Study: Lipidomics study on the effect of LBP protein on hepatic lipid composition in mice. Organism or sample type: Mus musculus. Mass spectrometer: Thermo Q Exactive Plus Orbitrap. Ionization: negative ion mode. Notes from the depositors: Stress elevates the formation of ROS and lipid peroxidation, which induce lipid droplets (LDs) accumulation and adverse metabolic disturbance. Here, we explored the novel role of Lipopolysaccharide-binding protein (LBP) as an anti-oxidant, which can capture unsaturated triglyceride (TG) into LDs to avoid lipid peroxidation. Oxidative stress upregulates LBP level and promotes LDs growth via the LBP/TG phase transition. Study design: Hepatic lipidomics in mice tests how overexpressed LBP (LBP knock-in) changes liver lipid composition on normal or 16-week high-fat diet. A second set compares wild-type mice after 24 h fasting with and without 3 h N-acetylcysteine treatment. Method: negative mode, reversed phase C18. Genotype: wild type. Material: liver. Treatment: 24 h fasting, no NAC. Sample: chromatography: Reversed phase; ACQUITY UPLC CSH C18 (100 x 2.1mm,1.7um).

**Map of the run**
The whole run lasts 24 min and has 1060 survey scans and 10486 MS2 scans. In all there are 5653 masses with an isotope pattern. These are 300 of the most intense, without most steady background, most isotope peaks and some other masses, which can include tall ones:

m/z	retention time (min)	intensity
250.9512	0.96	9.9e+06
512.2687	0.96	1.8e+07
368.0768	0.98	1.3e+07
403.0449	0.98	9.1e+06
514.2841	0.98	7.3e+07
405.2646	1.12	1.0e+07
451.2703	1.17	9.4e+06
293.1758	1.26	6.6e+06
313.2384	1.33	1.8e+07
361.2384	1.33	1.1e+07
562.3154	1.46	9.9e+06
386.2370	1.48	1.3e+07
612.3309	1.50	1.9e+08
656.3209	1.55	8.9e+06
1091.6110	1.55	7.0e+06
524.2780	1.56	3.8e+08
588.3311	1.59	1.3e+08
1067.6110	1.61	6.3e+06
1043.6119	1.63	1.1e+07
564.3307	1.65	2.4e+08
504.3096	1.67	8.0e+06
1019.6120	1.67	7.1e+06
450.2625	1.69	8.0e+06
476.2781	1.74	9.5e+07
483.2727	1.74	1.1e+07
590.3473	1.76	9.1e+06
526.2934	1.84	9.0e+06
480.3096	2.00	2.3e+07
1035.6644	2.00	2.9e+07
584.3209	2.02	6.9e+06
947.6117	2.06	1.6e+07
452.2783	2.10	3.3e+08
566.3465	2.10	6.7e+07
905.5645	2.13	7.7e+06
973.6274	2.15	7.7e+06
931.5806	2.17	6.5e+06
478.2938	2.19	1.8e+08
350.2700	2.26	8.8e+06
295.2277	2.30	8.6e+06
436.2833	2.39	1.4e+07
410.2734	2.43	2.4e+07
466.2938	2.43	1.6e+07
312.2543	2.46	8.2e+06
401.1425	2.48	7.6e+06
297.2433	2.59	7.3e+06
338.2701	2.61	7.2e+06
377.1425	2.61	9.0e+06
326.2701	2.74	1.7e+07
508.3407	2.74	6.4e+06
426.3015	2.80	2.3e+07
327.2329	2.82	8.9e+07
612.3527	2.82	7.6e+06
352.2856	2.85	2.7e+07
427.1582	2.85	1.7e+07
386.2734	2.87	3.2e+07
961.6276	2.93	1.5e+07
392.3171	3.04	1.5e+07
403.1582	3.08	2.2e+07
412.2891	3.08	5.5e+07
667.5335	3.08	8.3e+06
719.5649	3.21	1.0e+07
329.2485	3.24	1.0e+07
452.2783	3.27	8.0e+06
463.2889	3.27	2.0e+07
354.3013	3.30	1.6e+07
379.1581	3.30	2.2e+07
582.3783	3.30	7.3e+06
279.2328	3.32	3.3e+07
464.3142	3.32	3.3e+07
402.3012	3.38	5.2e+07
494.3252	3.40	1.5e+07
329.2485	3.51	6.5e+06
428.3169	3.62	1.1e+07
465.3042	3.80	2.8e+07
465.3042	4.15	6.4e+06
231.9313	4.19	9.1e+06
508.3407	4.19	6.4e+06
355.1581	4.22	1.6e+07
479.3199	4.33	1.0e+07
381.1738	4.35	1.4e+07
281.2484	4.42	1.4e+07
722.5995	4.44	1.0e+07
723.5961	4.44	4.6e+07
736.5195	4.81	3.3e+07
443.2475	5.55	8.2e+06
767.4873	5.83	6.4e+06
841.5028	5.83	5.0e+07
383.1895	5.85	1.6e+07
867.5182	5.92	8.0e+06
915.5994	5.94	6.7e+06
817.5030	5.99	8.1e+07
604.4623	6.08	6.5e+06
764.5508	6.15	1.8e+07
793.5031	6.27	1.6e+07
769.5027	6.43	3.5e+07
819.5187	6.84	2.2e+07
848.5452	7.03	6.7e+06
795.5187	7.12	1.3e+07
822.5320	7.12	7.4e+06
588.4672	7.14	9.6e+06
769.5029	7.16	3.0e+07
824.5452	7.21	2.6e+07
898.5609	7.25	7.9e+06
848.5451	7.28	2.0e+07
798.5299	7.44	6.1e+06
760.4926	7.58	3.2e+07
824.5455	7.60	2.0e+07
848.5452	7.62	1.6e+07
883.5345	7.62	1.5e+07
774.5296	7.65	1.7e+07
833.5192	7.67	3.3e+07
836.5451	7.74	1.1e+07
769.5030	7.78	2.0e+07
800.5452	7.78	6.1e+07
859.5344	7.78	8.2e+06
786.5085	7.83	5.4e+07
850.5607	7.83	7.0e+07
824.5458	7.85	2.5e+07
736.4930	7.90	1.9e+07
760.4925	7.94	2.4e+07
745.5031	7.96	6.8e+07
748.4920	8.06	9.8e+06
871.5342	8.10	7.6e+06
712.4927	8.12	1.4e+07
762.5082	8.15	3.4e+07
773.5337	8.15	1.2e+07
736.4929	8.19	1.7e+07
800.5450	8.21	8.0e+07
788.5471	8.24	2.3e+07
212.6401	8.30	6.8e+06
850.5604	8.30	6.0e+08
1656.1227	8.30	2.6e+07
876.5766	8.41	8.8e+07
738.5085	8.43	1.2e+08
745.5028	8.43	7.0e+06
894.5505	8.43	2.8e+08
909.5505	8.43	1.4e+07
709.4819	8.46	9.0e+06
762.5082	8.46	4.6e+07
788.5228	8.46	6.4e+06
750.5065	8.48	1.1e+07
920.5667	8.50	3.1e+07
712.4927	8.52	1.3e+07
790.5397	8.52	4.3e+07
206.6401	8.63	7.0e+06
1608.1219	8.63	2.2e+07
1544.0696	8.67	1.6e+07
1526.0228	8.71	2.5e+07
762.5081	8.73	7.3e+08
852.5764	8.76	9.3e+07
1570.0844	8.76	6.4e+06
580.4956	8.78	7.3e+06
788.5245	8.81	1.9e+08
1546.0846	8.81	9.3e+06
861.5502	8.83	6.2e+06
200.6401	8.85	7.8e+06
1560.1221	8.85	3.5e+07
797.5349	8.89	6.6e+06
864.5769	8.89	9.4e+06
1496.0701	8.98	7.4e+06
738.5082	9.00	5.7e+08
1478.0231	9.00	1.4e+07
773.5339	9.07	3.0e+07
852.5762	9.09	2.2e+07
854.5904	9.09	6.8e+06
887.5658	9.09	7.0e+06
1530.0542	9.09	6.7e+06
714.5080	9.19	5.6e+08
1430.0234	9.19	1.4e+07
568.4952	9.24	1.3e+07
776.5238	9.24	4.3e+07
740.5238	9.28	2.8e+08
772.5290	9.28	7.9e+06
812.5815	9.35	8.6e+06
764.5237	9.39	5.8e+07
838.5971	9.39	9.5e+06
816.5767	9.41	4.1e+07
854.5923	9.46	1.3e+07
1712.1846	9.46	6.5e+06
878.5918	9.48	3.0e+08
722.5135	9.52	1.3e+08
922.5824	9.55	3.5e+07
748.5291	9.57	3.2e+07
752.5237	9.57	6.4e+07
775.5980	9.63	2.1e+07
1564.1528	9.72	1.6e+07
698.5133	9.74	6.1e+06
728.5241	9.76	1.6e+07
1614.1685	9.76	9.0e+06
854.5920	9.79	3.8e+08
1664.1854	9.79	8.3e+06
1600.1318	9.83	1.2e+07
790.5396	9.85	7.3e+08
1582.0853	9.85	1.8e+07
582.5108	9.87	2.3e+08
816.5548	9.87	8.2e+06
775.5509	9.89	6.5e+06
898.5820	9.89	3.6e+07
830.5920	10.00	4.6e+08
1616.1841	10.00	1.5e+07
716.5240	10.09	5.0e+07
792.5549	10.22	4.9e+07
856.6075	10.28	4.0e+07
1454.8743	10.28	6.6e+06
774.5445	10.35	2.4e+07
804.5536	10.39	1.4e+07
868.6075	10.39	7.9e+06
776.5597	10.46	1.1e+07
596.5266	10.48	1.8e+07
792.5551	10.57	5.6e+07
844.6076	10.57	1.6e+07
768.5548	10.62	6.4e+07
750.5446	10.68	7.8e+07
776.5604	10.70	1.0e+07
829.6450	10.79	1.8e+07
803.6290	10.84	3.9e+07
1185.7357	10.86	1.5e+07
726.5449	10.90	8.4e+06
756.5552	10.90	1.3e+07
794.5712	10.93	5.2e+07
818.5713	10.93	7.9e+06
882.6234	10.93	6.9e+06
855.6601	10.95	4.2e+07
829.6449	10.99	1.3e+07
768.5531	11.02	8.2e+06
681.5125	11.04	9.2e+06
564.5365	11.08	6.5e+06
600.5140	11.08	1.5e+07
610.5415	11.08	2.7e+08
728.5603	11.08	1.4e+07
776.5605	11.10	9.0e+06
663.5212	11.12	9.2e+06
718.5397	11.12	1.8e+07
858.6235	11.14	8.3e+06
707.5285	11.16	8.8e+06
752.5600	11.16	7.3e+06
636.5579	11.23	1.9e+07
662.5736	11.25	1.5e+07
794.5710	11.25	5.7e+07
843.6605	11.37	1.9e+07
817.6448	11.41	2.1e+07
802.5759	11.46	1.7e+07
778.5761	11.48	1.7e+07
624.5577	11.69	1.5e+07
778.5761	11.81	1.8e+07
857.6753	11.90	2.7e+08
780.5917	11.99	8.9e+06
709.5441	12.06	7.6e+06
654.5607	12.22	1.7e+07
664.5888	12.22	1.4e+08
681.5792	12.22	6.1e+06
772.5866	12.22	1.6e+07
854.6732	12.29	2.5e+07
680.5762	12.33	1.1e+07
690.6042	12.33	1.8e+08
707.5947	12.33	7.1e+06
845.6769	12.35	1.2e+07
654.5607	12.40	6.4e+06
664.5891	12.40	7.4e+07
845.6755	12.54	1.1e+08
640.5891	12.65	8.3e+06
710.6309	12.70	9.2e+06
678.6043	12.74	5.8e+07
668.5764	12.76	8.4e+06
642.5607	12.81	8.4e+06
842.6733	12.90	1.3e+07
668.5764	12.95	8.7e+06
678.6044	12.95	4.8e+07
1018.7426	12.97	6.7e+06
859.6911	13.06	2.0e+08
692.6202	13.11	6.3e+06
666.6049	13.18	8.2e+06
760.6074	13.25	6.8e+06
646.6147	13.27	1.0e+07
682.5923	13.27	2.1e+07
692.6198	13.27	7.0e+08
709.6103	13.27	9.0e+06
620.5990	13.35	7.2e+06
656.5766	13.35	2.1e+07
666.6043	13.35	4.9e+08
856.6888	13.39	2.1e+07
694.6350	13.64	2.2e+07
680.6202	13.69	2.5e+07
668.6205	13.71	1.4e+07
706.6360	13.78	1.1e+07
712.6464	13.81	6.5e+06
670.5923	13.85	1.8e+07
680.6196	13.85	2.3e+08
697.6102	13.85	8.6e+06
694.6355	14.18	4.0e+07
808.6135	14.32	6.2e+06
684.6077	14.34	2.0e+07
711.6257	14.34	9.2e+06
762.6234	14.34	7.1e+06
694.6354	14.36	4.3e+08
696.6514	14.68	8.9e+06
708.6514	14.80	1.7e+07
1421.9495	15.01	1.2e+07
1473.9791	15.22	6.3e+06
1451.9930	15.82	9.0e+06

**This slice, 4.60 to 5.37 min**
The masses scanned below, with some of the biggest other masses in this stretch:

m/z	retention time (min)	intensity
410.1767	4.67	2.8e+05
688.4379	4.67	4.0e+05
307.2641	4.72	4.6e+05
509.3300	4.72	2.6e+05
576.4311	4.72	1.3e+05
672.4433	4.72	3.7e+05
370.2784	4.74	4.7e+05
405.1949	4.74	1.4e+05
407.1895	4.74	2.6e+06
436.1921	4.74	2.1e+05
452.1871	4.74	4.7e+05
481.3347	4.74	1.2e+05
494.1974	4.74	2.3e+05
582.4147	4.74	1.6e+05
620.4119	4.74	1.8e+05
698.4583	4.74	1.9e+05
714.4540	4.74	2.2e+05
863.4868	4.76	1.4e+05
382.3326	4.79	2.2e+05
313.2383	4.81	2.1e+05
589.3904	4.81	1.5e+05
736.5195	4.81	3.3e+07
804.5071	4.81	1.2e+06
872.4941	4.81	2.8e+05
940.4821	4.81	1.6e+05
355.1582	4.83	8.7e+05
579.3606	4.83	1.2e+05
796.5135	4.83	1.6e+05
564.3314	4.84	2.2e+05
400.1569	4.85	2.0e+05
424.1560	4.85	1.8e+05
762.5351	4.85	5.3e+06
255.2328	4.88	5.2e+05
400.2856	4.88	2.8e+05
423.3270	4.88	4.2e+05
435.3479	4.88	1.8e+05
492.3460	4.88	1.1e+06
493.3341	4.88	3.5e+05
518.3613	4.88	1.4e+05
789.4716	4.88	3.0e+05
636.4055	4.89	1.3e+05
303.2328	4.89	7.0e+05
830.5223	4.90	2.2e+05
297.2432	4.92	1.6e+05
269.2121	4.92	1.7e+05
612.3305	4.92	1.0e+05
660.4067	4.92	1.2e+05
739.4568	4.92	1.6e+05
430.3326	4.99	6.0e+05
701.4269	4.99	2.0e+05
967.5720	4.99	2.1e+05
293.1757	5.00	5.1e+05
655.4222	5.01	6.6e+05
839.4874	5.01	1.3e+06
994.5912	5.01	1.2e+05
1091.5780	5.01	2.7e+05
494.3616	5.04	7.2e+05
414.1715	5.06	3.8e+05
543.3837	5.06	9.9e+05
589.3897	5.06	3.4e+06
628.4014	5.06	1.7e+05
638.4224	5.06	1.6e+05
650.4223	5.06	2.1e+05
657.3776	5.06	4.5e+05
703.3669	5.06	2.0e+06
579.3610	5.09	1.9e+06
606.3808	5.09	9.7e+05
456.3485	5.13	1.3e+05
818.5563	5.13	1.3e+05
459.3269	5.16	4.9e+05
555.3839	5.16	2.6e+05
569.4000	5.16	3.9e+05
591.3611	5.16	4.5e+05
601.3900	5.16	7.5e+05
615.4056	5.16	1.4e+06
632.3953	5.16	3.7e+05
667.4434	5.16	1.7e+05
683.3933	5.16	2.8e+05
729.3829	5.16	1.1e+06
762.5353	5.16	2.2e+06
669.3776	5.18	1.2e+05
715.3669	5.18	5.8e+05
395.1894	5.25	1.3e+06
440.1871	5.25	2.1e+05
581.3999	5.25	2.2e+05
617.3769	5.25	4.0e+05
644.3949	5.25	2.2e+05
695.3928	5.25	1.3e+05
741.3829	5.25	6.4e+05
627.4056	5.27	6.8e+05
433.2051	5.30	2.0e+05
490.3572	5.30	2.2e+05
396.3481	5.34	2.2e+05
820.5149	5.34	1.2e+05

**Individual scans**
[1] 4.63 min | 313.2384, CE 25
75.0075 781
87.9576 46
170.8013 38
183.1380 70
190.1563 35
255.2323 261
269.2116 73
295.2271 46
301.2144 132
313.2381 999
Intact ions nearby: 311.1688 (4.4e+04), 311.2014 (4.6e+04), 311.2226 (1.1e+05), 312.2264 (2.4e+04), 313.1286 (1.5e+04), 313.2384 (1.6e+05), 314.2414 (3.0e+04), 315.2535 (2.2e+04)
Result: Assigned product ions: 295.2271 C18H31O3-, 269.2116 C16H29O3-, 255.2323 C16H31O2-, 183.1380 C11H19O2-. Likely formula C18H34O4 ([M-H]-, ion C18H33O4-).

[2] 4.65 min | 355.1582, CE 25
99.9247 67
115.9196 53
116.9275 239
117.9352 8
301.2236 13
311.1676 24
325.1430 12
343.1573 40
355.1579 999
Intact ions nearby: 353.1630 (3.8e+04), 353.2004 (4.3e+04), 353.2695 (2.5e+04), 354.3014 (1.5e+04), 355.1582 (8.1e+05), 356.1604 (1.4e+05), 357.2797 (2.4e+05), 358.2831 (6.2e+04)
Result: Likely iron adduct ion: FeC17H31O4-.

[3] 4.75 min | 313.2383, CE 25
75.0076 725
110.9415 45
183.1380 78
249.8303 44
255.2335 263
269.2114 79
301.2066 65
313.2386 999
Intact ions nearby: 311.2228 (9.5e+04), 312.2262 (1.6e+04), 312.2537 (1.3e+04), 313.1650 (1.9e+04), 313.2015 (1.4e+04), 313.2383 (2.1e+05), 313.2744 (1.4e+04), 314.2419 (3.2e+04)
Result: Fragment formulas: 269.2114 C16H29O3-, 255.2335 C16H31O2-. Likely formula C18H34O4 ([M-H]-, ion C18H33O4-).

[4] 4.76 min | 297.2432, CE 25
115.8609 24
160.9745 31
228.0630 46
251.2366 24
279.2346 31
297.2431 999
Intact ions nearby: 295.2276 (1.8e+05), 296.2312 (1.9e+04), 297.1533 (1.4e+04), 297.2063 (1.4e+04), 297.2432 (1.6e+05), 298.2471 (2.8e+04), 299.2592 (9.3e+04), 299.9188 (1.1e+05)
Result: Ion formula probably C18H33O3-. This scan alone may not settle the call.

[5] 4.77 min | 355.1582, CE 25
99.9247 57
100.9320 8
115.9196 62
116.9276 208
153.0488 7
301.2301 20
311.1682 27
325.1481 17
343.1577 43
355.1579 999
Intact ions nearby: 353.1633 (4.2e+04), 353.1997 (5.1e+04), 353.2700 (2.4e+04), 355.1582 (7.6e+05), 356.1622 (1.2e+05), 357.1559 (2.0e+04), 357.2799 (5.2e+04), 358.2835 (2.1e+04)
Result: Likely iron adduct ion: FeC17H31O4-.

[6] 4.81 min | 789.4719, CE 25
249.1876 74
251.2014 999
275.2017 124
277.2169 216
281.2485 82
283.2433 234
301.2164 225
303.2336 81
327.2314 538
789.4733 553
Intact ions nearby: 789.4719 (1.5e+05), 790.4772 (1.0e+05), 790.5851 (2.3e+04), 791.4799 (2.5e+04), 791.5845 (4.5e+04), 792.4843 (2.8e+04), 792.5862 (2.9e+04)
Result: Fragment formulas: 301.2164 C20H29O2-, 283.2433 C21H31-, 281.2485 C18H33O2-, 277.2169 C18H29O2-, 275.2017 C18H27O2-, 251.2014 C16H27O2-. Likely formula C44H71O10P ([M-H]-, ion C44H70O10P-).

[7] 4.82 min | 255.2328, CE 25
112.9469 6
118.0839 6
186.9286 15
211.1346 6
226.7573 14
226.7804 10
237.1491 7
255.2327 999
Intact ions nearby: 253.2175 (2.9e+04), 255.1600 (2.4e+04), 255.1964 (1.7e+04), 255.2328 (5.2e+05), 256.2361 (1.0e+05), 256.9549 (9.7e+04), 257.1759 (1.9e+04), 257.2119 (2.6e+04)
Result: Likely inorganic or metal-containing ion. This scan alone may not settle the call.

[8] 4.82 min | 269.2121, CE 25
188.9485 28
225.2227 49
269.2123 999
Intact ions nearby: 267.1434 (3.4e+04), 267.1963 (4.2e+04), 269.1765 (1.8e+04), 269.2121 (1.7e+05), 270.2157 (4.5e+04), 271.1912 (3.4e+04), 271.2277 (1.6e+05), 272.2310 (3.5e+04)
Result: Composition C16H29O3-; not identified further. This scan alone may not settle the call.

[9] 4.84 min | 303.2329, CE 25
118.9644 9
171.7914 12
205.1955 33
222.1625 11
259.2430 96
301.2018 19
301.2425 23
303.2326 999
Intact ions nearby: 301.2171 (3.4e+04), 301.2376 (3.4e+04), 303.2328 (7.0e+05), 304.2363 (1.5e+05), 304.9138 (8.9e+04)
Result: Fragments: 259.2430 C19H31-, 205.1955 C15H25-. Tentatively the lipid FA 20:4 (C20H32O2, [M-H]-).

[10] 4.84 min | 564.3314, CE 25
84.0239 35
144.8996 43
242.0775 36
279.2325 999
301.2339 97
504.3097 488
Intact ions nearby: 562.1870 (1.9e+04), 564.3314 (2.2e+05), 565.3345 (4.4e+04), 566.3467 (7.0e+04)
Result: Fragment formulas: 504.3097 C25H47NO7P-, 279.2325 C18H31O2-. Fragments are those of a lysophosphatidylcholine. Mass fits LPC 18:2, C26H50NO7P, as [M+HCOO]-. Double-bond position and branching are not determined.

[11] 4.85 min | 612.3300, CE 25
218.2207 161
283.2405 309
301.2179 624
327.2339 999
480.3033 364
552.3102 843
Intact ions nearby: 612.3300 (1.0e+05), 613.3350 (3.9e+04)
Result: Level 3: LPC 22:6 | C30H50NO7P | [M+HCOO]-.

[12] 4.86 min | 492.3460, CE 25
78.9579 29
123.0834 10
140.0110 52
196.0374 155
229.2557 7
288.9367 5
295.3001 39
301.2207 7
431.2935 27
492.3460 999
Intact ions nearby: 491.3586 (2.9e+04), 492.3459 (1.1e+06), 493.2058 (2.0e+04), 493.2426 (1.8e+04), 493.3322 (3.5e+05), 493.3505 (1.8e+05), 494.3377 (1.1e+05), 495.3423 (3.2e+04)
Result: Assigned ions: 431.2935 C23H44O5P-, 295.3001 C20H39O-, 196.0374 C5H11NO5P-, 140.0110 C2H7NO4P-. Composition C25H51NO6P-; not identified further. Class: Glycerophospholipids.

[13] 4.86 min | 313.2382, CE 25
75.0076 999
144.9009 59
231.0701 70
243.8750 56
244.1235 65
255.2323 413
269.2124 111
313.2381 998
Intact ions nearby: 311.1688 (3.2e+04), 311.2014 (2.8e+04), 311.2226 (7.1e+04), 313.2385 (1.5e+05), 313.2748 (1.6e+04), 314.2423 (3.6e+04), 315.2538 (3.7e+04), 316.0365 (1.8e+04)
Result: Fragments: 269.2124 C16H29O3-, 255.2323 C16H31O2-. Likely formula C18H34O4 ([M-H]-, ion C18H33O4-).

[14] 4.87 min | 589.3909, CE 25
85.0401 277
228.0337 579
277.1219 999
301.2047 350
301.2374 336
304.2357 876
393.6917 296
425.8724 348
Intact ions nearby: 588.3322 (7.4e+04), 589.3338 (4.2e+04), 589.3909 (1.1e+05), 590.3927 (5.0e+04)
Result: Composition C30H57N2O7S-; not identified further. This scan alone may not settle the call.

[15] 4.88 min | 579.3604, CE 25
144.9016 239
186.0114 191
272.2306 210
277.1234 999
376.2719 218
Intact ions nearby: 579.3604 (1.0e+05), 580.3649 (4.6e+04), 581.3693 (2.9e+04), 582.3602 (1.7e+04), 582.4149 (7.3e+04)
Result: Ion formula probably C29H56ClN2O5S-. This scan alone may not settle the call.

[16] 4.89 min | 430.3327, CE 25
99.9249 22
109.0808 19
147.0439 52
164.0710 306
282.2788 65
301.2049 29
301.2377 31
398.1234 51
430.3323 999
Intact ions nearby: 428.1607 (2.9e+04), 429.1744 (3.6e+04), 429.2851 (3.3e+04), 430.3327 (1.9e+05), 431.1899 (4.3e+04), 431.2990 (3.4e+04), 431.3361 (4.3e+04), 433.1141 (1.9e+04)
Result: Tentatively N-Stearoyl phenylalanine, CCCCCCCCCCCCCCCCCC(=O)NC(Cc1ccccc1)C(=O)O or a related isomer (C27H45NO3, [M-H]-). Class: Carboxylic acids and derivatives.

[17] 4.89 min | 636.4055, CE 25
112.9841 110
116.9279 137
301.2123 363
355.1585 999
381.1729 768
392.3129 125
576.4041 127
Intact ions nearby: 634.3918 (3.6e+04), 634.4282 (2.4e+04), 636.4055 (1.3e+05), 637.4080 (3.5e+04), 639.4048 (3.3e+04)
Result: Formula candidates: C34H58N3O6S-, score 0.22.

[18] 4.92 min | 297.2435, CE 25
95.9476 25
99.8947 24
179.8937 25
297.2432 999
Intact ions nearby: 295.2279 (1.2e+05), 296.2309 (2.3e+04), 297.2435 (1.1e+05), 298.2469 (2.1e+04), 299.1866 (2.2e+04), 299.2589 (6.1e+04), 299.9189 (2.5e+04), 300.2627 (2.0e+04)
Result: Ion formula probably C18H33O3-.

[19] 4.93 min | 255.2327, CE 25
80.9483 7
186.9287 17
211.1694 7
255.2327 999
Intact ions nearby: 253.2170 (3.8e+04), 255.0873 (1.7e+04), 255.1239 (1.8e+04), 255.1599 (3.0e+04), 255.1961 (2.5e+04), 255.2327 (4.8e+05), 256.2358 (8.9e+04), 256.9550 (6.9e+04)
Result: Ion formula probably C16H31O2-.

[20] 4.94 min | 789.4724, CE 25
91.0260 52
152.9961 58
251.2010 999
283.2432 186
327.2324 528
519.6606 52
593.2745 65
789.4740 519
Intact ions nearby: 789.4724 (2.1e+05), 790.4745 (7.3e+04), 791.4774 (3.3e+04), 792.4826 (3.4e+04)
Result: Peaks explained: 327.2324 C22H31O2-, 283.2432 C21H31-, 251.2010 C16H27O2-, 152.9961 C3H6O5P-. phosphatidylglycerol (or its isomer BMP); PG 16:2_22:6; C44H71O10P; [M-H]-. Double-bond positions are not determined.

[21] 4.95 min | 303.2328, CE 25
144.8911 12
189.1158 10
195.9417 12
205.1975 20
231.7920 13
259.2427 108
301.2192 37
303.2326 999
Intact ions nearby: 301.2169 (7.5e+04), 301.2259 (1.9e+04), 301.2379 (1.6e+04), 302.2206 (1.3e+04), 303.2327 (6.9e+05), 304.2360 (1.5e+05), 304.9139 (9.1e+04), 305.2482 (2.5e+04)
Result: Tentatively the lipid FA 20:4 (C20H32O2, [M-H]-). This scan alone may not settle the call.

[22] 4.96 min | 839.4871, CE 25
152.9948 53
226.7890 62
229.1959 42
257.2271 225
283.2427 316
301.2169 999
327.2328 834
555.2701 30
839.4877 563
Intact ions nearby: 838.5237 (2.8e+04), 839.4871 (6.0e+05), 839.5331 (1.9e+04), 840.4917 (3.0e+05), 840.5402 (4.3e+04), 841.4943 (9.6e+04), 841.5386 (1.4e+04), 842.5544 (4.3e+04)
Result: Assigned ions: 327.2328 C22H31O2-, 301.2169 C20H29O2-, 283.2427 C21H31-. Lipid: PG 20:5_22:6 (C48H73O10P, [M-H]-).

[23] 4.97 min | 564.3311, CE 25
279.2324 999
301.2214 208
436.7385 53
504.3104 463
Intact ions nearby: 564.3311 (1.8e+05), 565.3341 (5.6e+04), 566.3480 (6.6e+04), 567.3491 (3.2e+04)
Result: Fragments: 504.3104 C25H47NO7P-, 279.2324 C18H31O2-. Likely formula C26H50NO7P ([M+HCOO]-, ion C27H51NO9P-). Class: Glycerophospholipids.

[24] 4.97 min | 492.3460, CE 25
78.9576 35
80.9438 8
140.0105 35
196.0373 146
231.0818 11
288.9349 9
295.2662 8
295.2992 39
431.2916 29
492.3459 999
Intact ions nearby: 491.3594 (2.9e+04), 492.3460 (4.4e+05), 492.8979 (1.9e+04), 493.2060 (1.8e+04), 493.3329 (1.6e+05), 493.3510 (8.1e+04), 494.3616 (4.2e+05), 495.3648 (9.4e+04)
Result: Composition C25H51NO6P-; not identified further.

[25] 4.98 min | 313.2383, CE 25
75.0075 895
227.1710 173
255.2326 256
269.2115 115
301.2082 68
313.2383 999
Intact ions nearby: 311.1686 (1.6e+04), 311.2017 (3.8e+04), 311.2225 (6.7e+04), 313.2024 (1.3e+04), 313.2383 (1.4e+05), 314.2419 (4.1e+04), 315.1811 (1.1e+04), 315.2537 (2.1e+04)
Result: Peaks explained: 269.2115 C16H29O3-, 255.2326 C16H31O2-. Likely formula C18H34O4 ([M-H]-, ion C18H33O4-).

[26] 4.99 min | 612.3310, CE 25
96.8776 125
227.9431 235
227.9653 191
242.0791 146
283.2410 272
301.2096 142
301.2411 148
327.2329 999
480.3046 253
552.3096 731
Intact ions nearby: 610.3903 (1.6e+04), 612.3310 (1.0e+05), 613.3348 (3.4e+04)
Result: Fragments: 552.3096 C29H47NO7P-, 327.2329 C22H31O2-, 242.0791 C7H17NO6P-. LPC 22:6, C30H50NO7P, [M+HCOO]-; lysophosphatidylcholine by its class-specific fragments.

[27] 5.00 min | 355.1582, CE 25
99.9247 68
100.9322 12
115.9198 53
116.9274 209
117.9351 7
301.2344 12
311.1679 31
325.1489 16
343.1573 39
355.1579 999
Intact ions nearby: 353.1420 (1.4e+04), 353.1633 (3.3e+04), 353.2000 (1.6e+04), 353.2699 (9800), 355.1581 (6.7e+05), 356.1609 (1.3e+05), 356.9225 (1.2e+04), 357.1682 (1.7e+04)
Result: Likely iron adduct ion: FeC17H31O4-.

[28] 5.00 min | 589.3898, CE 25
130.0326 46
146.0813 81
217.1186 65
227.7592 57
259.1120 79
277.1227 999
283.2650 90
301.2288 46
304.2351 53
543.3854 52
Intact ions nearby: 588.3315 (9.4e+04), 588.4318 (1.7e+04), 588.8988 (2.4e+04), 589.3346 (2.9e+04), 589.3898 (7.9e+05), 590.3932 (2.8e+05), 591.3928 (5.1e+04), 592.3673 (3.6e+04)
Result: Assigned ions: 301.2288 C19H29N2O-, 283.2650 C18H35O2-, 217.1186 C9H17N2O4-, 146.0813 C6H12NO3-. Composition C30H57N2O7S-; not identified further. Class: Fatty Acyls.

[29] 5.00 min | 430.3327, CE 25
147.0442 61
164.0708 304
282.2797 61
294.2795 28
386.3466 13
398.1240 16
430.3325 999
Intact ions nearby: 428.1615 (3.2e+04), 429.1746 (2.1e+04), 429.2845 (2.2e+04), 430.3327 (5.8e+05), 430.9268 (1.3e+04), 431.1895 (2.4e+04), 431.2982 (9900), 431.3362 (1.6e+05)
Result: Fragment formulas: 282.2797 C18H36NO-, 164.0708 C9H10NO2-. Composition C27H44NO3-; not identified further. Class: Carboxylic acids and derivatives.

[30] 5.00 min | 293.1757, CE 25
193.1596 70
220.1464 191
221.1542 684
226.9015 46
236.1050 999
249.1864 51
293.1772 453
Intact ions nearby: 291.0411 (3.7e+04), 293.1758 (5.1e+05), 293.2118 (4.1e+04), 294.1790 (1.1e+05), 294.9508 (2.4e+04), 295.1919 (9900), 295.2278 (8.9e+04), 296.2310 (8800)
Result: Peaks explained: 249.1864 C16H25O2-, 221.1542 C14H21O2-, 193.1596 C13H21O-. Composition C17H25O4-; not identified further.

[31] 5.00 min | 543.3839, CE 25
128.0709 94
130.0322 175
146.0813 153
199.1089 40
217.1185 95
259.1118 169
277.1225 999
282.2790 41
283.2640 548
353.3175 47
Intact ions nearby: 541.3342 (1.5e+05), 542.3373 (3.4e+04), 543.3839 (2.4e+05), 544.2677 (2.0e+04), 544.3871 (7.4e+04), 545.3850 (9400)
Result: Appears at about the same time as scan 28, and the two masses fit one molecule, C29H56N2O5S, as [M+HCOO]- there and [M-H]- here. The ion is then C29H55N2O5S-.
Ranked candidates for C29H56N2O5S [M-H]-:
CCCCCCCCCCCCCCCCCC(=O)SCCNC(=O)CCNC(=O)C(O)C(C)(C)CO (in silico) 0.17
other 0.83

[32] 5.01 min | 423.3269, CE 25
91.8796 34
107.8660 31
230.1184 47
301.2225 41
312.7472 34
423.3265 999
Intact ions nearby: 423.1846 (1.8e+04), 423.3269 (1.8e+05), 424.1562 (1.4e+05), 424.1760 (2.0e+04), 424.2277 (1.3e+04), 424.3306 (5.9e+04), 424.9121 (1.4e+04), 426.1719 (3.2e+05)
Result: Ion formula probably C29H43O2-.

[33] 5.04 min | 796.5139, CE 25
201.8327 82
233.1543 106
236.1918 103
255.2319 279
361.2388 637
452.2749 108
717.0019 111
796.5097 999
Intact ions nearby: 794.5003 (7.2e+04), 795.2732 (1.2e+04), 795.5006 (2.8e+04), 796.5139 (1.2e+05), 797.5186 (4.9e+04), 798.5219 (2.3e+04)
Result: Likely formula C43H76NO10P ([M-H]-, ion C43H75NO10P-). Class: Glycerophospholipids.

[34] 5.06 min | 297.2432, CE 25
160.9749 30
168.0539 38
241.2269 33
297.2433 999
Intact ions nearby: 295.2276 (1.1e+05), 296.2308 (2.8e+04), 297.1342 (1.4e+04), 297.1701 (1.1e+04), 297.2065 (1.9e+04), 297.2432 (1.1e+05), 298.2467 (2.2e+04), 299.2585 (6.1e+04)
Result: Composition C18H33O3-; not identified further. This scan alone may not settle the call.

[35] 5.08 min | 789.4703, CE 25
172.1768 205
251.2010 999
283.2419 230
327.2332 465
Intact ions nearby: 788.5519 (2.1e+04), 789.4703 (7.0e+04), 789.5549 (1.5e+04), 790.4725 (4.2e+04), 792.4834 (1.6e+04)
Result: Peaks explained: 327.2332 C22H31O2-, 251.2010 C16H27O2-. Likely formula C44H71O10P ([M-H]-, ion C44H70O10P-). Class: Glycerophospholipids.

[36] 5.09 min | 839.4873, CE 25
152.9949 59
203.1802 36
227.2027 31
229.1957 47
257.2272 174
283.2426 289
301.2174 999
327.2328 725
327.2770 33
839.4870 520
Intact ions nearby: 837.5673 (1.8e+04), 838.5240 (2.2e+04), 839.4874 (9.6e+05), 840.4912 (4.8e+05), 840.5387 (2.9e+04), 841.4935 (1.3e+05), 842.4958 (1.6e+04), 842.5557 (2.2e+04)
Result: Assigned ions: 327.2328 C22H31O2-, 301.2174 C20H29O2-, 283.2426 C21H31-. The fragments point to phosphatidylglycerol (or its isomer BMP): PG 20:5_22:6, C48H73O10P, [M-H]-. Double-bond positions are not determined.

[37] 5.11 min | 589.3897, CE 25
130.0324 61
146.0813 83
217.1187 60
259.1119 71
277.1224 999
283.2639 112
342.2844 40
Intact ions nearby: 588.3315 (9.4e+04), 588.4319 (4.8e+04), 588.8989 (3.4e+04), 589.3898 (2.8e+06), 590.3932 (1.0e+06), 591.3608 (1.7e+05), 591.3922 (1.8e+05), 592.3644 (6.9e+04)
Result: Appears at about the same time as scan 31, and together they fit one molecule, C29H56N2O5S, as [M-H]- there and [M+HCOO]- here. The ion is then C30H57N2O7S-.

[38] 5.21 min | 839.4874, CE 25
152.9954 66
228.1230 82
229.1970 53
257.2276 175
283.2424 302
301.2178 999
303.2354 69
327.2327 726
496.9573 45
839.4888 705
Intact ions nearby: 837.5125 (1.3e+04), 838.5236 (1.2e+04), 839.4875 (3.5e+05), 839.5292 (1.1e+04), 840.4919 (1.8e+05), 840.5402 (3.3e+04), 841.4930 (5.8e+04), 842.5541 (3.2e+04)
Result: Assigned product ions: 327.2327 C22H31O2-, 301.2178 C20H29O2-, 283.2424 C21H31-, 257.2276 C19H29-. Lipid: PG 20:5_22:6 (C48H73O10P, [M-H]-).

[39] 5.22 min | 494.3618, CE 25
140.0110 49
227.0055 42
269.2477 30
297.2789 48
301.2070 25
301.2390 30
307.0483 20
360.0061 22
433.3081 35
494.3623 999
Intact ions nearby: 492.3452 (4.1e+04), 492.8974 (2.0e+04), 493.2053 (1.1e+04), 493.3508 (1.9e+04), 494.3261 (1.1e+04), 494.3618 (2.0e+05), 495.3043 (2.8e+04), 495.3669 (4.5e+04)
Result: Assigned ions: 433.3081 C23H46O5P-, 297.2789 C19H37O2-, 269.2477 C17H33O2-, 140.0110 C2H7NO4P-. Ion formula probably C25H53NO6P-.

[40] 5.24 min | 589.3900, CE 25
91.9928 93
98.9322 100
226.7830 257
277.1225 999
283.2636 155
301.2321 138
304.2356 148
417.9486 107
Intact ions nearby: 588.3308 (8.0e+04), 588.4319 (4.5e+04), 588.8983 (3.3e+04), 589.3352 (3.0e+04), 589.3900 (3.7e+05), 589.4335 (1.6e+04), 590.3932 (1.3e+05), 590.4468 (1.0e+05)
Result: This mass peaks at the same time as that of scan 31, and together they fit one molecule, C29H56N2O5S, as [M-H]- there and [M+HCOO]- here. That would make the ion C30H57N2O7S-.

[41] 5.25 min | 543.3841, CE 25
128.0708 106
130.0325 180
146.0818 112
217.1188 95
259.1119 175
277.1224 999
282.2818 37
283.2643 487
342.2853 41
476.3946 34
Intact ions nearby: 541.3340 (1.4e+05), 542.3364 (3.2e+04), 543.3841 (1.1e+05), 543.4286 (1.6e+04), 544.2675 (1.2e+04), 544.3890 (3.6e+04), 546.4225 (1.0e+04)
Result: This mass peaks at the same time as that of scan 28, and together they fit one molecule, C29H56N2O5S, as [M+HCOO]- there and [M-H]- here. The ion is then C29H55N2O5S-.
Ranked candidates for C29H56N2O5S [M-H]-:
CCCCCCCCCCCCCCCCCC(=O)SCCNC(=O)CCNC(=O)C(O)C(C)(C)CO (in silico) 0.17
other 0.83

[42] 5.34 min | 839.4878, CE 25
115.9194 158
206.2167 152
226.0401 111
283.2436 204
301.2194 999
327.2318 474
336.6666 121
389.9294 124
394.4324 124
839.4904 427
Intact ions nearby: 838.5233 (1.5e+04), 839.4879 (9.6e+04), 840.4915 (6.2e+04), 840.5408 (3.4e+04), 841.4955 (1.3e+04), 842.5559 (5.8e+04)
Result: Ion formula probably C48H72O10P-. This scan alone may not settle the call.

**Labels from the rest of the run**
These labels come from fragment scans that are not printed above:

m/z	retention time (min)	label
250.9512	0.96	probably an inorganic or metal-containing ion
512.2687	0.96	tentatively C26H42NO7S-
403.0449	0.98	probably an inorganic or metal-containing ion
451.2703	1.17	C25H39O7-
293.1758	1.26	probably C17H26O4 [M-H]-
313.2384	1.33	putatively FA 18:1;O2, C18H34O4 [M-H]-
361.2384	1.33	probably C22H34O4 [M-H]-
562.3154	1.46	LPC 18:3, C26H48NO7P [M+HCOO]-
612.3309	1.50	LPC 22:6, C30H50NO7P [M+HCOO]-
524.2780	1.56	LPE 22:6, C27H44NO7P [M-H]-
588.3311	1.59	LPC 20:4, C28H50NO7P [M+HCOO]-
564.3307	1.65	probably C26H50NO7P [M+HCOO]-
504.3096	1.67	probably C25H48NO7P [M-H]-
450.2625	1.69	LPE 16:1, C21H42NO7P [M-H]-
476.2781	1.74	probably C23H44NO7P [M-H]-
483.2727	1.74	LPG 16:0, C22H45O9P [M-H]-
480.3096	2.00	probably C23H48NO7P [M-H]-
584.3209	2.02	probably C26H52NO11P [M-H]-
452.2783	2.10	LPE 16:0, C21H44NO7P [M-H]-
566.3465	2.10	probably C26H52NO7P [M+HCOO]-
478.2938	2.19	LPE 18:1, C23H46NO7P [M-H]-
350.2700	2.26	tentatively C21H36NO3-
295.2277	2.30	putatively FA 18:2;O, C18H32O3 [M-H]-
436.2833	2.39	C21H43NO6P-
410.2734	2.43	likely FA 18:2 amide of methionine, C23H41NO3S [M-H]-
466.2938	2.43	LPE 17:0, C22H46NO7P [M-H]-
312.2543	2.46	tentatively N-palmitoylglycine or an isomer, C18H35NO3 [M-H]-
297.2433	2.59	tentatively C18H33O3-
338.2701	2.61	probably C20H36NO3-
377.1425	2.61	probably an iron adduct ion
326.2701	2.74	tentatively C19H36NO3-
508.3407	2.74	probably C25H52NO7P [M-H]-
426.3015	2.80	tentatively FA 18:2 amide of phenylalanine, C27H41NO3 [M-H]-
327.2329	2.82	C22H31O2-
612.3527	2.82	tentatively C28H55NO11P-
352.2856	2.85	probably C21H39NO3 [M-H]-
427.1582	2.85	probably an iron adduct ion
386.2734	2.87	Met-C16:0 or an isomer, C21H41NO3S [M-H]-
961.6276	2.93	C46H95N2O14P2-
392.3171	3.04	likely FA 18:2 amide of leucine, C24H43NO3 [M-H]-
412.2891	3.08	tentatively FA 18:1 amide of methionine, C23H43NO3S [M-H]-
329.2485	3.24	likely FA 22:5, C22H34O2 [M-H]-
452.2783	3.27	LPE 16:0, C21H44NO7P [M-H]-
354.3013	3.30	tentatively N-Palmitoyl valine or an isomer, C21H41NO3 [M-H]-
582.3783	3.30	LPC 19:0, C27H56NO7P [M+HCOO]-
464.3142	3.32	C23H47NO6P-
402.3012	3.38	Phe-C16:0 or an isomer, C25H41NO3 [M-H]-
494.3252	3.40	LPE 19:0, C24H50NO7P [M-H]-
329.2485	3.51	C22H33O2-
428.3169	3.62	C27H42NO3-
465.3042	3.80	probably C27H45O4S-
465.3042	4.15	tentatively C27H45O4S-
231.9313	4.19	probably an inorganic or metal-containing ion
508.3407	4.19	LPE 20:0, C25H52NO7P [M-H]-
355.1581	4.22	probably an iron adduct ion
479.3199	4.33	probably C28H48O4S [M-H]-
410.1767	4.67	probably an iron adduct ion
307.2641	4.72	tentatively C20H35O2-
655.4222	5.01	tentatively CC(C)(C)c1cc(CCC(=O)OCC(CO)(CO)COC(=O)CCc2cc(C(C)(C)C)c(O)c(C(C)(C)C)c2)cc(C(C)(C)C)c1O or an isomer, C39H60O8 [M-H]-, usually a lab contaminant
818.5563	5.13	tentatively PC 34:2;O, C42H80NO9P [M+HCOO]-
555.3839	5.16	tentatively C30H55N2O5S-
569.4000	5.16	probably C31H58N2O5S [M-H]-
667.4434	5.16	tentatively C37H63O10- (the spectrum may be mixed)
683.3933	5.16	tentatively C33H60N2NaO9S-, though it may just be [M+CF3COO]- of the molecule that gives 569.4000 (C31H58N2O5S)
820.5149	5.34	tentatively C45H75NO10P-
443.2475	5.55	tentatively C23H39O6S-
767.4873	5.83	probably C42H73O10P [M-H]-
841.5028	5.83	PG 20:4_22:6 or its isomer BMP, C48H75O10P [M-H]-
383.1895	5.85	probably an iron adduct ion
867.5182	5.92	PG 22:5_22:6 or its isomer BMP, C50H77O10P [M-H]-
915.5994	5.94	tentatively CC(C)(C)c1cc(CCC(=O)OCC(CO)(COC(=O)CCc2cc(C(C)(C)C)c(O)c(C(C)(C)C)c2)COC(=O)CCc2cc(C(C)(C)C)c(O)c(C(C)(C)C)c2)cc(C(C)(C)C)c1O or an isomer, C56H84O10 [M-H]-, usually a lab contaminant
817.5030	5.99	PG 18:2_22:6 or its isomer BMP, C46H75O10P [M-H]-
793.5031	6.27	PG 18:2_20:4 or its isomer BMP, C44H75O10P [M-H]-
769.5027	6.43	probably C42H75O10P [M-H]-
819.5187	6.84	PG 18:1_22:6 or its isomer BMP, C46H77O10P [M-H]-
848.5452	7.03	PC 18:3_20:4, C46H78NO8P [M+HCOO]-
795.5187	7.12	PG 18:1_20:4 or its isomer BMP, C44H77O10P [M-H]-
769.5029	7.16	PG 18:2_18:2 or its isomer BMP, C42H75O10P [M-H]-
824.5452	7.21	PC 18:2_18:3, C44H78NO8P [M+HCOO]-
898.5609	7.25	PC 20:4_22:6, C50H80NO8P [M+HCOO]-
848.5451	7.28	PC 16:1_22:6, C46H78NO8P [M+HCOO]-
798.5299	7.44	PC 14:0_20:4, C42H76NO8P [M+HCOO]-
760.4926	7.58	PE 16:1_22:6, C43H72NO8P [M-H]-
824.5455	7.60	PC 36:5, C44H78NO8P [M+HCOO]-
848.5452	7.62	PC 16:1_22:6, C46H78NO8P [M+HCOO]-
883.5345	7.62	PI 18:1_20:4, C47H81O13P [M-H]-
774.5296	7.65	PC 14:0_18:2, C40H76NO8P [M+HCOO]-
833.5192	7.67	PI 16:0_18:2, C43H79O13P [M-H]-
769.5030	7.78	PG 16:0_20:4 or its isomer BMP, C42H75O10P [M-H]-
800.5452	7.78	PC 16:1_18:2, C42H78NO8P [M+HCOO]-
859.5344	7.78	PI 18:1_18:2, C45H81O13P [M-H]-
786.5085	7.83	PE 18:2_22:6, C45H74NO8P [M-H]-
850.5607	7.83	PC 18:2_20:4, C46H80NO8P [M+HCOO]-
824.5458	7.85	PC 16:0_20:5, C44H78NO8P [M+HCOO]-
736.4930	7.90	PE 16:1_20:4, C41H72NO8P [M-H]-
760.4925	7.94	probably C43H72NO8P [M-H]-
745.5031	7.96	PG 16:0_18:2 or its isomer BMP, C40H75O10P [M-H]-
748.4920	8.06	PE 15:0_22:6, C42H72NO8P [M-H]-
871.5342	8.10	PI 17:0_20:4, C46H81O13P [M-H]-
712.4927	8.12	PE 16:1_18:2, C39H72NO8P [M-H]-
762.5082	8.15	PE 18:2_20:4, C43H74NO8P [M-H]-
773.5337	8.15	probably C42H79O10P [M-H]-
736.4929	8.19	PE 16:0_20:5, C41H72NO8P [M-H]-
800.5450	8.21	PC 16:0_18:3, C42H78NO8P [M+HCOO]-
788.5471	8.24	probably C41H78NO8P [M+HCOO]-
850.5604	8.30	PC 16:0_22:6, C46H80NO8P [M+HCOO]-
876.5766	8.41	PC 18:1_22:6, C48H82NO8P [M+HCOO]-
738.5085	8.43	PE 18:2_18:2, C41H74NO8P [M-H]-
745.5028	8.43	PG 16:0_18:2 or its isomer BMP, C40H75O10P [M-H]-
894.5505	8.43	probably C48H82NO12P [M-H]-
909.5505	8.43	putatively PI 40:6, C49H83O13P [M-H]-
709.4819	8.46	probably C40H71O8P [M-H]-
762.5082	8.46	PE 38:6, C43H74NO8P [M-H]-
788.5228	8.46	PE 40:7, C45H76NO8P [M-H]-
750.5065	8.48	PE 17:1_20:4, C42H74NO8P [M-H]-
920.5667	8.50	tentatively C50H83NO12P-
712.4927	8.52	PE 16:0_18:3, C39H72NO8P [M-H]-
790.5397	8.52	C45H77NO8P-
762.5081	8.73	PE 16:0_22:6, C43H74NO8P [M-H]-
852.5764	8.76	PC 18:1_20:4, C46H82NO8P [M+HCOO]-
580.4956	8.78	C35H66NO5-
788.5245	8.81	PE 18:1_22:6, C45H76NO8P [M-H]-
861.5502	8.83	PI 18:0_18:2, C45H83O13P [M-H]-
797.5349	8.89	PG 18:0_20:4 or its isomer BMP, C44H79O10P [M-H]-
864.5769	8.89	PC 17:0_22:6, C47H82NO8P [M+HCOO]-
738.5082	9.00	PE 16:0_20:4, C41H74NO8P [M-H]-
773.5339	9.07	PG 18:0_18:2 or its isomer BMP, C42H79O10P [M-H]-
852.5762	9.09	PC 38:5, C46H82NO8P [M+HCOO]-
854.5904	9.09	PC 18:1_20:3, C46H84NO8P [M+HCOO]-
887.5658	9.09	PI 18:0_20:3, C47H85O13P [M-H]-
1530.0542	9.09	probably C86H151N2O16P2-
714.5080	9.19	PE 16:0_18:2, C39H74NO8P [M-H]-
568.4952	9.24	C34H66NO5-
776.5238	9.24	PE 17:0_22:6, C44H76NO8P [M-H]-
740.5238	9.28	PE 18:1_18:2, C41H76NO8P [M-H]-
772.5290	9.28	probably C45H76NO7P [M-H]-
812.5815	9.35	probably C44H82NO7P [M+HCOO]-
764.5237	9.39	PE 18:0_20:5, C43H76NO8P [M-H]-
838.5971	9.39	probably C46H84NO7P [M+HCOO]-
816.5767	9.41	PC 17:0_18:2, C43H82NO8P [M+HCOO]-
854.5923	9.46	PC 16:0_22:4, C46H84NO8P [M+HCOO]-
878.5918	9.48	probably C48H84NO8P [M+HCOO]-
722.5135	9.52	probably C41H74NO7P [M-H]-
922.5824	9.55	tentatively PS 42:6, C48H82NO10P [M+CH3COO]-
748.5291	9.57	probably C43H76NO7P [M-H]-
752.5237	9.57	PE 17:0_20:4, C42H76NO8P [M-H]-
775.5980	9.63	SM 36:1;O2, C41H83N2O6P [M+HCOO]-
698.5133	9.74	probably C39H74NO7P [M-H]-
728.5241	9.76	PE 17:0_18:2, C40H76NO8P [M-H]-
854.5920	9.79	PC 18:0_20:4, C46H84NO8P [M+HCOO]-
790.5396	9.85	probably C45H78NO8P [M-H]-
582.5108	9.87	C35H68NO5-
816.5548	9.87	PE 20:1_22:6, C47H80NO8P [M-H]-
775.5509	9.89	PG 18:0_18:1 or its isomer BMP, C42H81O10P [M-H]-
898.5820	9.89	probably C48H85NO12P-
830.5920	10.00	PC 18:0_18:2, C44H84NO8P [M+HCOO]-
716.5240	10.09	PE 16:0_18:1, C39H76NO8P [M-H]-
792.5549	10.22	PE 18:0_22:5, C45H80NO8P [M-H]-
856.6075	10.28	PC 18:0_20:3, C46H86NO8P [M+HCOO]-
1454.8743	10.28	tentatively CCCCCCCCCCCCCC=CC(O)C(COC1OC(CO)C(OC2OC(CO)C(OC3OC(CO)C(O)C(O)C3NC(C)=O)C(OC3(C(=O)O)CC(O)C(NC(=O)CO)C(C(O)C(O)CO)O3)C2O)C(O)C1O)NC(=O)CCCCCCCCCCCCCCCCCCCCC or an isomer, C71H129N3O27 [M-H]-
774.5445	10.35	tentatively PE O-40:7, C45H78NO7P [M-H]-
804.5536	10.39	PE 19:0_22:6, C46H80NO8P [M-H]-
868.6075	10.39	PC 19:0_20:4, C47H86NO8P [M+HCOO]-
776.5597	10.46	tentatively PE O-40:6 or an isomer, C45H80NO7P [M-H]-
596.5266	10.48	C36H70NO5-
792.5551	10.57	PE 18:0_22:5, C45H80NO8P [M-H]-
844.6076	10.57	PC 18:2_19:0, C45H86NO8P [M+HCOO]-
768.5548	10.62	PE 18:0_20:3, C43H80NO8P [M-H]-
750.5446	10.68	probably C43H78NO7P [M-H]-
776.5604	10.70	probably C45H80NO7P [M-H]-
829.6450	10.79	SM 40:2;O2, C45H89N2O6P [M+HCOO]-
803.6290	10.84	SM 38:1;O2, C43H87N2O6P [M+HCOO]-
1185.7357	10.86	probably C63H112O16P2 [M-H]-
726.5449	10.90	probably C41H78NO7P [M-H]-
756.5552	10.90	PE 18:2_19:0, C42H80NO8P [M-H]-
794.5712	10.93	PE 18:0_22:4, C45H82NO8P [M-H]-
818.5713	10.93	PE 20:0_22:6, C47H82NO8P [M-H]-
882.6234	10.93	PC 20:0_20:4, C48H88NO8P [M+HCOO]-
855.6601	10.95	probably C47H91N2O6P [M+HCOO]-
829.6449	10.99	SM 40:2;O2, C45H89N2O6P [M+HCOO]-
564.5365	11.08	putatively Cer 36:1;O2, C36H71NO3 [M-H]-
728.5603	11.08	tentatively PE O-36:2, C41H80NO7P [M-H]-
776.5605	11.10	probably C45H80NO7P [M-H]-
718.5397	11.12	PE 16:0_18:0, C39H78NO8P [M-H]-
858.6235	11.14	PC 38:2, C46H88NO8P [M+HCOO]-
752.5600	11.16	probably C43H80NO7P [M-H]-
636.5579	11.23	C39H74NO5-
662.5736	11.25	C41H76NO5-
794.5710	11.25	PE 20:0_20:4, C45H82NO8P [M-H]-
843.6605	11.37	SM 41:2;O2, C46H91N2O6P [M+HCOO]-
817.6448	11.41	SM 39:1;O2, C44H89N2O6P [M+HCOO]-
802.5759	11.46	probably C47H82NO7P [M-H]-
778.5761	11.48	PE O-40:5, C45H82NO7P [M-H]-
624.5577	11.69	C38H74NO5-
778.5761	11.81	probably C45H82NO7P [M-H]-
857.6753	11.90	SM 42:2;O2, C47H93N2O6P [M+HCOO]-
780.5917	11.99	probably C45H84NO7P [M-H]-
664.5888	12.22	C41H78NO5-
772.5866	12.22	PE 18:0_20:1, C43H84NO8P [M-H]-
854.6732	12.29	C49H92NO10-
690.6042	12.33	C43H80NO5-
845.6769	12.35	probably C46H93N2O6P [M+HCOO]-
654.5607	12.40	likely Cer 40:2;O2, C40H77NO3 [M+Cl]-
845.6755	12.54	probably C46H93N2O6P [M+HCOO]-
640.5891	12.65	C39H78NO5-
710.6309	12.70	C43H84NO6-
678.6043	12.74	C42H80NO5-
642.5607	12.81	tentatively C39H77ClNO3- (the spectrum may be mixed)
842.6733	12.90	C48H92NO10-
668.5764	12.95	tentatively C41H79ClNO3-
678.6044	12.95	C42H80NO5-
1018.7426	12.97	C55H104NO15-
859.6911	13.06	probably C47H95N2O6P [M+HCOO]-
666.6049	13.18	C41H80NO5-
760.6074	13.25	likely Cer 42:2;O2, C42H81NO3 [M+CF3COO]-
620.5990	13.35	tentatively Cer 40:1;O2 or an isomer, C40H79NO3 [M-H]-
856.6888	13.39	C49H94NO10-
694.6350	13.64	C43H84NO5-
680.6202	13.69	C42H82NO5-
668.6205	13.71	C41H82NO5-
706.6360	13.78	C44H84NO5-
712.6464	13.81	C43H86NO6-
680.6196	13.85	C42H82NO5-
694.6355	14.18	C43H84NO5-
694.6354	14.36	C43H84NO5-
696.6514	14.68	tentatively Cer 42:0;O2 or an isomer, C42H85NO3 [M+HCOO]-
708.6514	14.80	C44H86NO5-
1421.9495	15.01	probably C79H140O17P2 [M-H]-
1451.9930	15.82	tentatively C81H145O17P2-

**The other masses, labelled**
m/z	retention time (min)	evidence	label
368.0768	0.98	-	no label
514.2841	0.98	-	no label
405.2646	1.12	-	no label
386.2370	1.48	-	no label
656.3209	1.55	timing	probably [M+HCOO+HCOONa]- of the molecule that gives 588.3311 (LPC 20:4)
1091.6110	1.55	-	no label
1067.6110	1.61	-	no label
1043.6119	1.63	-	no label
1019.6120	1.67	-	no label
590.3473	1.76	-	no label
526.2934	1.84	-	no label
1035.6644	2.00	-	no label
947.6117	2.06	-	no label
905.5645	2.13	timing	probably [2M-H]- of the molecule that gives 452.2783 (LPE 16:0)
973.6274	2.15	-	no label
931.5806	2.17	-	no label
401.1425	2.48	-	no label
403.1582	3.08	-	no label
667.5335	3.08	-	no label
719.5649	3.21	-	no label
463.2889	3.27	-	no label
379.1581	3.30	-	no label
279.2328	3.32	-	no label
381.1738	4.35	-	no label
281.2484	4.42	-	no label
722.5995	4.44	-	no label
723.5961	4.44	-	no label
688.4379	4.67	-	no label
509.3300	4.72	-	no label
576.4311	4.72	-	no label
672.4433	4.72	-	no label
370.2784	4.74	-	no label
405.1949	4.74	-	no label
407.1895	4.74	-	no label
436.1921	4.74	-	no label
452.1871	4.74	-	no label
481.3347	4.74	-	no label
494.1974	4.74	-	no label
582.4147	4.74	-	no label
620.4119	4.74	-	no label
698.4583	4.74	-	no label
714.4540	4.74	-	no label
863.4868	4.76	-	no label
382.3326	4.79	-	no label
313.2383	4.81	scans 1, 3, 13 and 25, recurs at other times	probably C18H34O4 [M-H]- (perhaps background, or a peak's tail)
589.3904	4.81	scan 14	probably C30H57N2O7S-
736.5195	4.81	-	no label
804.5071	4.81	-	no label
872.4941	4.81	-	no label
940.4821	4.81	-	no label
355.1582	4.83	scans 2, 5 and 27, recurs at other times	probably an iron adduct ion (perhaps background, or a peak's tail)
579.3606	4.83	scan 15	tentatively C29H56ClN2O5S-
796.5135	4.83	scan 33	probably C43H76NO10P [M-H]-
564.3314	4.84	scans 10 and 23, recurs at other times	LPC 18:2, C26H50NO7P [M+HCOO]- (perhaps background, or a peak's tail)
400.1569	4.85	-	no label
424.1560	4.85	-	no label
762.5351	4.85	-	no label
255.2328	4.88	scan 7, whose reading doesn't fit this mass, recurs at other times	no label (perhaps background, or a peak's tail)
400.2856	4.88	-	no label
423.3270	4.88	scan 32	tentatively C29H43O2-
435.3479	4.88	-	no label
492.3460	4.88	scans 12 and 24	C25H51NO6P-
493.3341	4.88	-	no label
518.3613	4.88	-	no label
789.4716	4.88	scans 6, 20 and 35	PG 16:2_22:6 or its isomer BMP, C44H71O10P [M-H]-
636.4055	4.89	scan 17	no label
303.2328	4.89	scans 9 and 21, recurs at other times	tentatively FA 20:4, C20H32O2 [M-H]- (perhaps background, or a peak's tail)
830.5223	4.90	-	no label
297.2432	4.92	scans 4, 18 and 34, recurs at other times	tentatively C18H33O3- (perhaps background, or a peak's tail)
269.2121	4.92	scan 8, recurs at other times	probably C16H29O3- (perhaps background, or a peak's tail)
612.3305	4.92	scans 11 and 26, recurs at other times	LPC 22:6, C30H50NO7P [M+HCOO]- (perhaps background, or a peak's tail)
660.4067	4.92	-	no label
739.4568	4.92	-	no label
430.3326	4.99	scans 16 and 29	tentatively N-Stearoyl phenylalanine or an isomer, C27H45NO3 [M-H]-
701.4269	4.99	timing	probably [M+HCOO]- of the molecule that gives 655.4222 (C39H60O8), usually a lab contaminant
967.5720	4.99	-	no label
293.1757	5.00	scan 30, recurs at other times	C17H25O4- (perhaps background, or a peak's tail)
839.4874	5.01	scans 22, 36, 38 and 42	PG 20:5_22:6 or its isomer BMP, C48H73O10P [M-H]-
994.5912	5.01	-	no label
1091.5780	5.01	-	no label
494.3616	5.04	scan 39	tentatively C25H53NO6P-
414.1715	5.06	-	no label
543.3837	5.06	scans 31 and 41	probably C29H56N2O5S [M-H]-
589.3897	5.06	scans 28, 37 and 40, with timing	probably [M+HCOO]- of the molecule that gives 543.3837 (C29H56N2O5S)
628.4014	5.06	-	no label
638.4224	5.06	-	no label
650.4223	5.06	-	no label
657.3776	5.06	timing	probably [M+CF3COO]- of the molecule that gives 543.3837 (C29H56N2O5S)
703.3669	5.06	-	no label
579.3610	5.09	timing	probably [M+Cl]- of the molecule that gives 543.3837 (C29H56N2O5S)
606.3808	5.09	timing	probably [M+NO3]- of the molecule that gives 543.3837 (C29H56N2O5S)
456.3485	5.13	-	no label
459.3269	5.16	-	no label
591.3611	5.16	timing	probably [M+Cl]- of the molecule that gives 555.3839 (tentatively C30H56N2O5S)
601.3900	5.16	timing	probably [M+HCOO]- of the molecule that gives 555.3839 (tentatively C30H56N2O5S)
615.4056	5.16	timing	probably [M+HCOO]- of the molecule that gives 569.4000 (C31H58N2O5S)
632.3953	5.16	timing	probably [M+NO3]- of the molecule that gives 569.4000 (C31H58N2O5S)
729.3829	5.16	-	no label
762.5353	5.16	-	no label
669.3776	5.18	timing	probably [M+CF3COO]- of the molecule that gives 555.3839 (tentatively C30H56N2O5S)
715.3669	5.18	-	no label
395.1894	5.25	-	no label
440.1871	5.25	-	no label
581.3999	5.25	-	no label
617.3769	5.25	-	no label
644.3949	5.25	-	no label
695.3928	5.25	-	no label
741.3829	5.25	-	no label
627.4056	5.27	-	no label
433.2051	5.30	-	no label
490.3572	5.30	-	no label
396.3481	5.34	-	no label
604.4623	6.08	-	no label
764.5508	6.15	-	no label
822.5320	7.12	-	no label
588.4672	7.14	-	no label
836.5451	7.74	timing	probably [M-H+CH3COONa]- of the molecule that gives 800.5452 (PC 16:1_18:2)
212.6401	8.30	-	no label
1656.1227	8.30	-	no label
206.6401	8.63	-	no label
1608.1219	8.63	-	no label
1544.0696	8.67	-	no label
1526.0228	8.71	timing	probably [2M-H]- of the molecule that gives 762.5081 (PE 16:0_22:6)
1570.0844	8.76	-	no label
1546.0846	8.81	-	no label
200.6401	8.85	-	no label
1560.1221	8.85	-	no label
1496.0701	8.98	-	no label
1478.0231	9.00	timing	probably [2M-H]- of the molecule that gives 738.5082 (PE 16:0_20:4)
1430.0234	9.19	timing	probably [2M-H]- of the molecule that gives 714.5080 (PE 16:0_18:2)
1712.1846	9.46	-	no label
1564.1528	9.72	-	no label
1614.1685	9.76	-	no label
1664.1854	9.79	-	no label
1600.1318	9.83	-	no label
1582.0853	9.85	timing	probably [2M-H]- of the molecule that gives 790.5396 (C45H78NO8P)
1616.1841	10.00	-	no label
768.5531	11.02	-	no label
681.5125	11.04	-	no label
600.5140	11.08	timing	probably [M+Cl]- of the molecule that gives 564.5365 (putatively Cer 36:1;O2)
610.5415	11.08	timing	probably [M+HCOO]- of the molecule that gives 564.5365 (putatively Cer 36:1;O2)
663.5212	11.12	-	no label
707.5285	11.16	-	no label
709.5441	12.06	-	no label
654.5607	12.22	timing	probably [M+Cl]- of the molecule that gives 664.5888 (C40H77NO3)
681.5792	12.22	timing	probably [M+NO3]- of the molecule that gives 664.5888 (C40H77NO3)
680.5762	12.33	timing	probably [M+Cl]- of the molecule that gives 690.6042 (C42H79NO3)
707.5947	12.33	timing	probably [M+NO3]- of the molecule that gives 690.6042 (C42H79NO3)
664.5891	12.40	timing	probably [M+HCOO]- of the molecule that gives 654.5607 (likely Cer 40:2;O2)
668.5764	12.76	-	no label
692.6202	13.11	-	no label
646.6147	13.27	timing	probably [M-H]- of the molecule that gives 760.6074 (likely Cer 42:2;O2)
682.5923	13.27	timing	probably [M+Cl]- of the molecule that gives 760.6074 (likely Cer 42:2;O2)
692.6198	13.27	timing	probably [M+HCOO]- of the molecule that gives 760.6074 (likely Cer 42:2;O2)
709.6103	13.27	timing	probably [M+NO3]- of the molecule that gives 760.6074 (likely Cer 42:2;O2)
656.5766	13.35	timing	probably [M+Cl]- of the molecule that gives 620.5990 (tentatively Cer 40:1;O2 or an isomer)
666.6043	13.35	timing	probably [M+HCOO]- of the molecule that gives 620.5990 (tentatively Cer 40:1;O2 or an isomer)
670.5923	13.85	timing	probably [M+Cl]- of the molecule that gives 680.6196 (C41H81NO3)
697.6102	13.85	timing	probably [M+NO3]- of the molecule that gives 680.6196 (C41H81NO3)
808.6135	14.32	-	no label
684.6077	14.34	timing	probably [M+Cl]- of the molecule that gives 694.6354 (C42H83NO3)
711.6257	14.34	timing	probably [M+NO3]- of the molecule that gives 694.6354 (C42H83NO3)
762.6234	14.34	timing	probably [M+HCOO+HCOONa]- of the molecule that gives 694.6354 (C42H83NO3)
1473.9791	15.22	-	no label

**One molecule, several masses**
- At 1.59 min, 2 masses probably come from one molecule, LPC 20:4 (C28H50NO7P): 588.3311 [M+HCOO]- and 656.3209 [M+HCOO+HCOONa]-.
- At 2.10 min, 2 masses probably come from one molecule, LPE 16:0 (C21H44NO7P): 452.2783 [M-H]- and 905.5645 [2M-H]-.
- At 5.01 min, 2 masses probably come from one molecule, tentatively CC(C)(C)c1cc(CCC(=O)OCC(CO)(CO)COC(=O)CCc2cc(C(C)(C)C)c(O)c(C(C)(C)C)c2)cc(C(C)(C)C)c1O or an isomer (C39H60O8), usually a lab contaminant: 655.4222 [M-H]- and 701.4269 [M+HCOO]-.
- At 5.06 min, 5 masses probably come from one molecule, C29H56N2O5S: 543.3837 [M-H]-, 589.3897 [M+HCOO]-, 579.3610 [M+Cl]-, 606.3808 [M+NO3]- and 657.3776 [M+CF3COO]-.
- At 5.16 min, 3 masses probably come from one molecule, C31H58N2O5S: 569.4000 [M-H]-, 615.4056 [M+HCOO]- and 632.3953 [M+NO3]-.
- At 5.16 min, 4 masses probably come from one molecule, C30H56N2O5S: 555.3839 [M-H]-, 601.3900 [M+HCOO]-, 591.3611 [M+Cl]- and 669.3776 [M+CF3COO]-.
- At 7.78 min, 2 masses probably come from one molecule, PC 16:1_18:2 (C42H78NO8P): 800.5452 [M+HCOO]- and 836.5451 [M-H+CH3COONa]-.
- At 8.73 min, 2 masses probably come from one molecule, PE 16:0_22:6 (C43H74NO8P): 762.5081 [M-H]- and 1526.0228 [2M-H]-.
- At 9.00 min, 2 masses probably come from one molecule, PE 16:0_20:4 (C41H74NO8P): 738.5082 [M-H]- and 1478.0231 [2M-H]-.
- At 9.19 min, 2 masses probably come from one molecule, PE 16:0_18:2 (C39H74NO8P): 714.5080 [M-H]- and 1430.0234 [2M-H]-.
- At 9.85 min, 2 masses probably come from one molecule, C45H78NO8P: 790.5396 [M-H]- and 1582.0853 [2M-H]-.
- At 11.08 min, 3 masses probably come from one molecule, putatively Cer 36:1;O2 (C36H71NO3): 564.5365 [M-H]-, 610.5415 [M+HCOO]- and 600.5140 [M+Cl]-.
- At 12.22 min, 3 masses probably come from one molecule, C40H77NO3: 664.5888 [M+HCOO]-, 654.5607 [M+Cl]- and 681.5792 [M+NO3]-.
- At 12.33 min, 3 masses probably come from one molecule, C42H79NO3: 690.6042 [M+HCOO]-, 680.5762 [M+Cl]- and 707.5947 [M+NO3]-.
- At 12.40 min, 2 masses probably come from one molecule, likely Cer 40:2;O2 (C40H77NO3): 654.5607 [M+Cl]- and 664.5891 [M+HCOO]-.
- At 13.25 min, 5 masses probably come from one molecule, likely Cer 42:2;O2 (C42H81NO3): 760.6074 [M+CF3COO]-, 646.6147 [M-H]-, 692.6198 [M+HCOO]-, 682.5923 [M+Cl]- and 709.6103 [M+NO3]-.
- At 13.35 min, 3 masses probably come from one molecule, tentatively Cer 40:1;O2 or an isomer (C40H79NO3): 620.5990 [M-H]-, 666.6043 [M+HCOO]- and 656.5766 [M+Cl]-.
- At 13.85 min, 3 masses probably come from one molecule, C41H81NO3: 680.6196 [M+HCOO]-, 670.5923 [M+Cl]- and 697.6102 [M+NO3]-.
- At 14.36 min, 4 masses probably come from one molecule, C42H83NO3: 694.6354 [M+HCOO]-, 684.6077 [M+Cl]-, 711.6257 [M+NO3]- and 762.6234 [M+HCOO+HCOONa]-.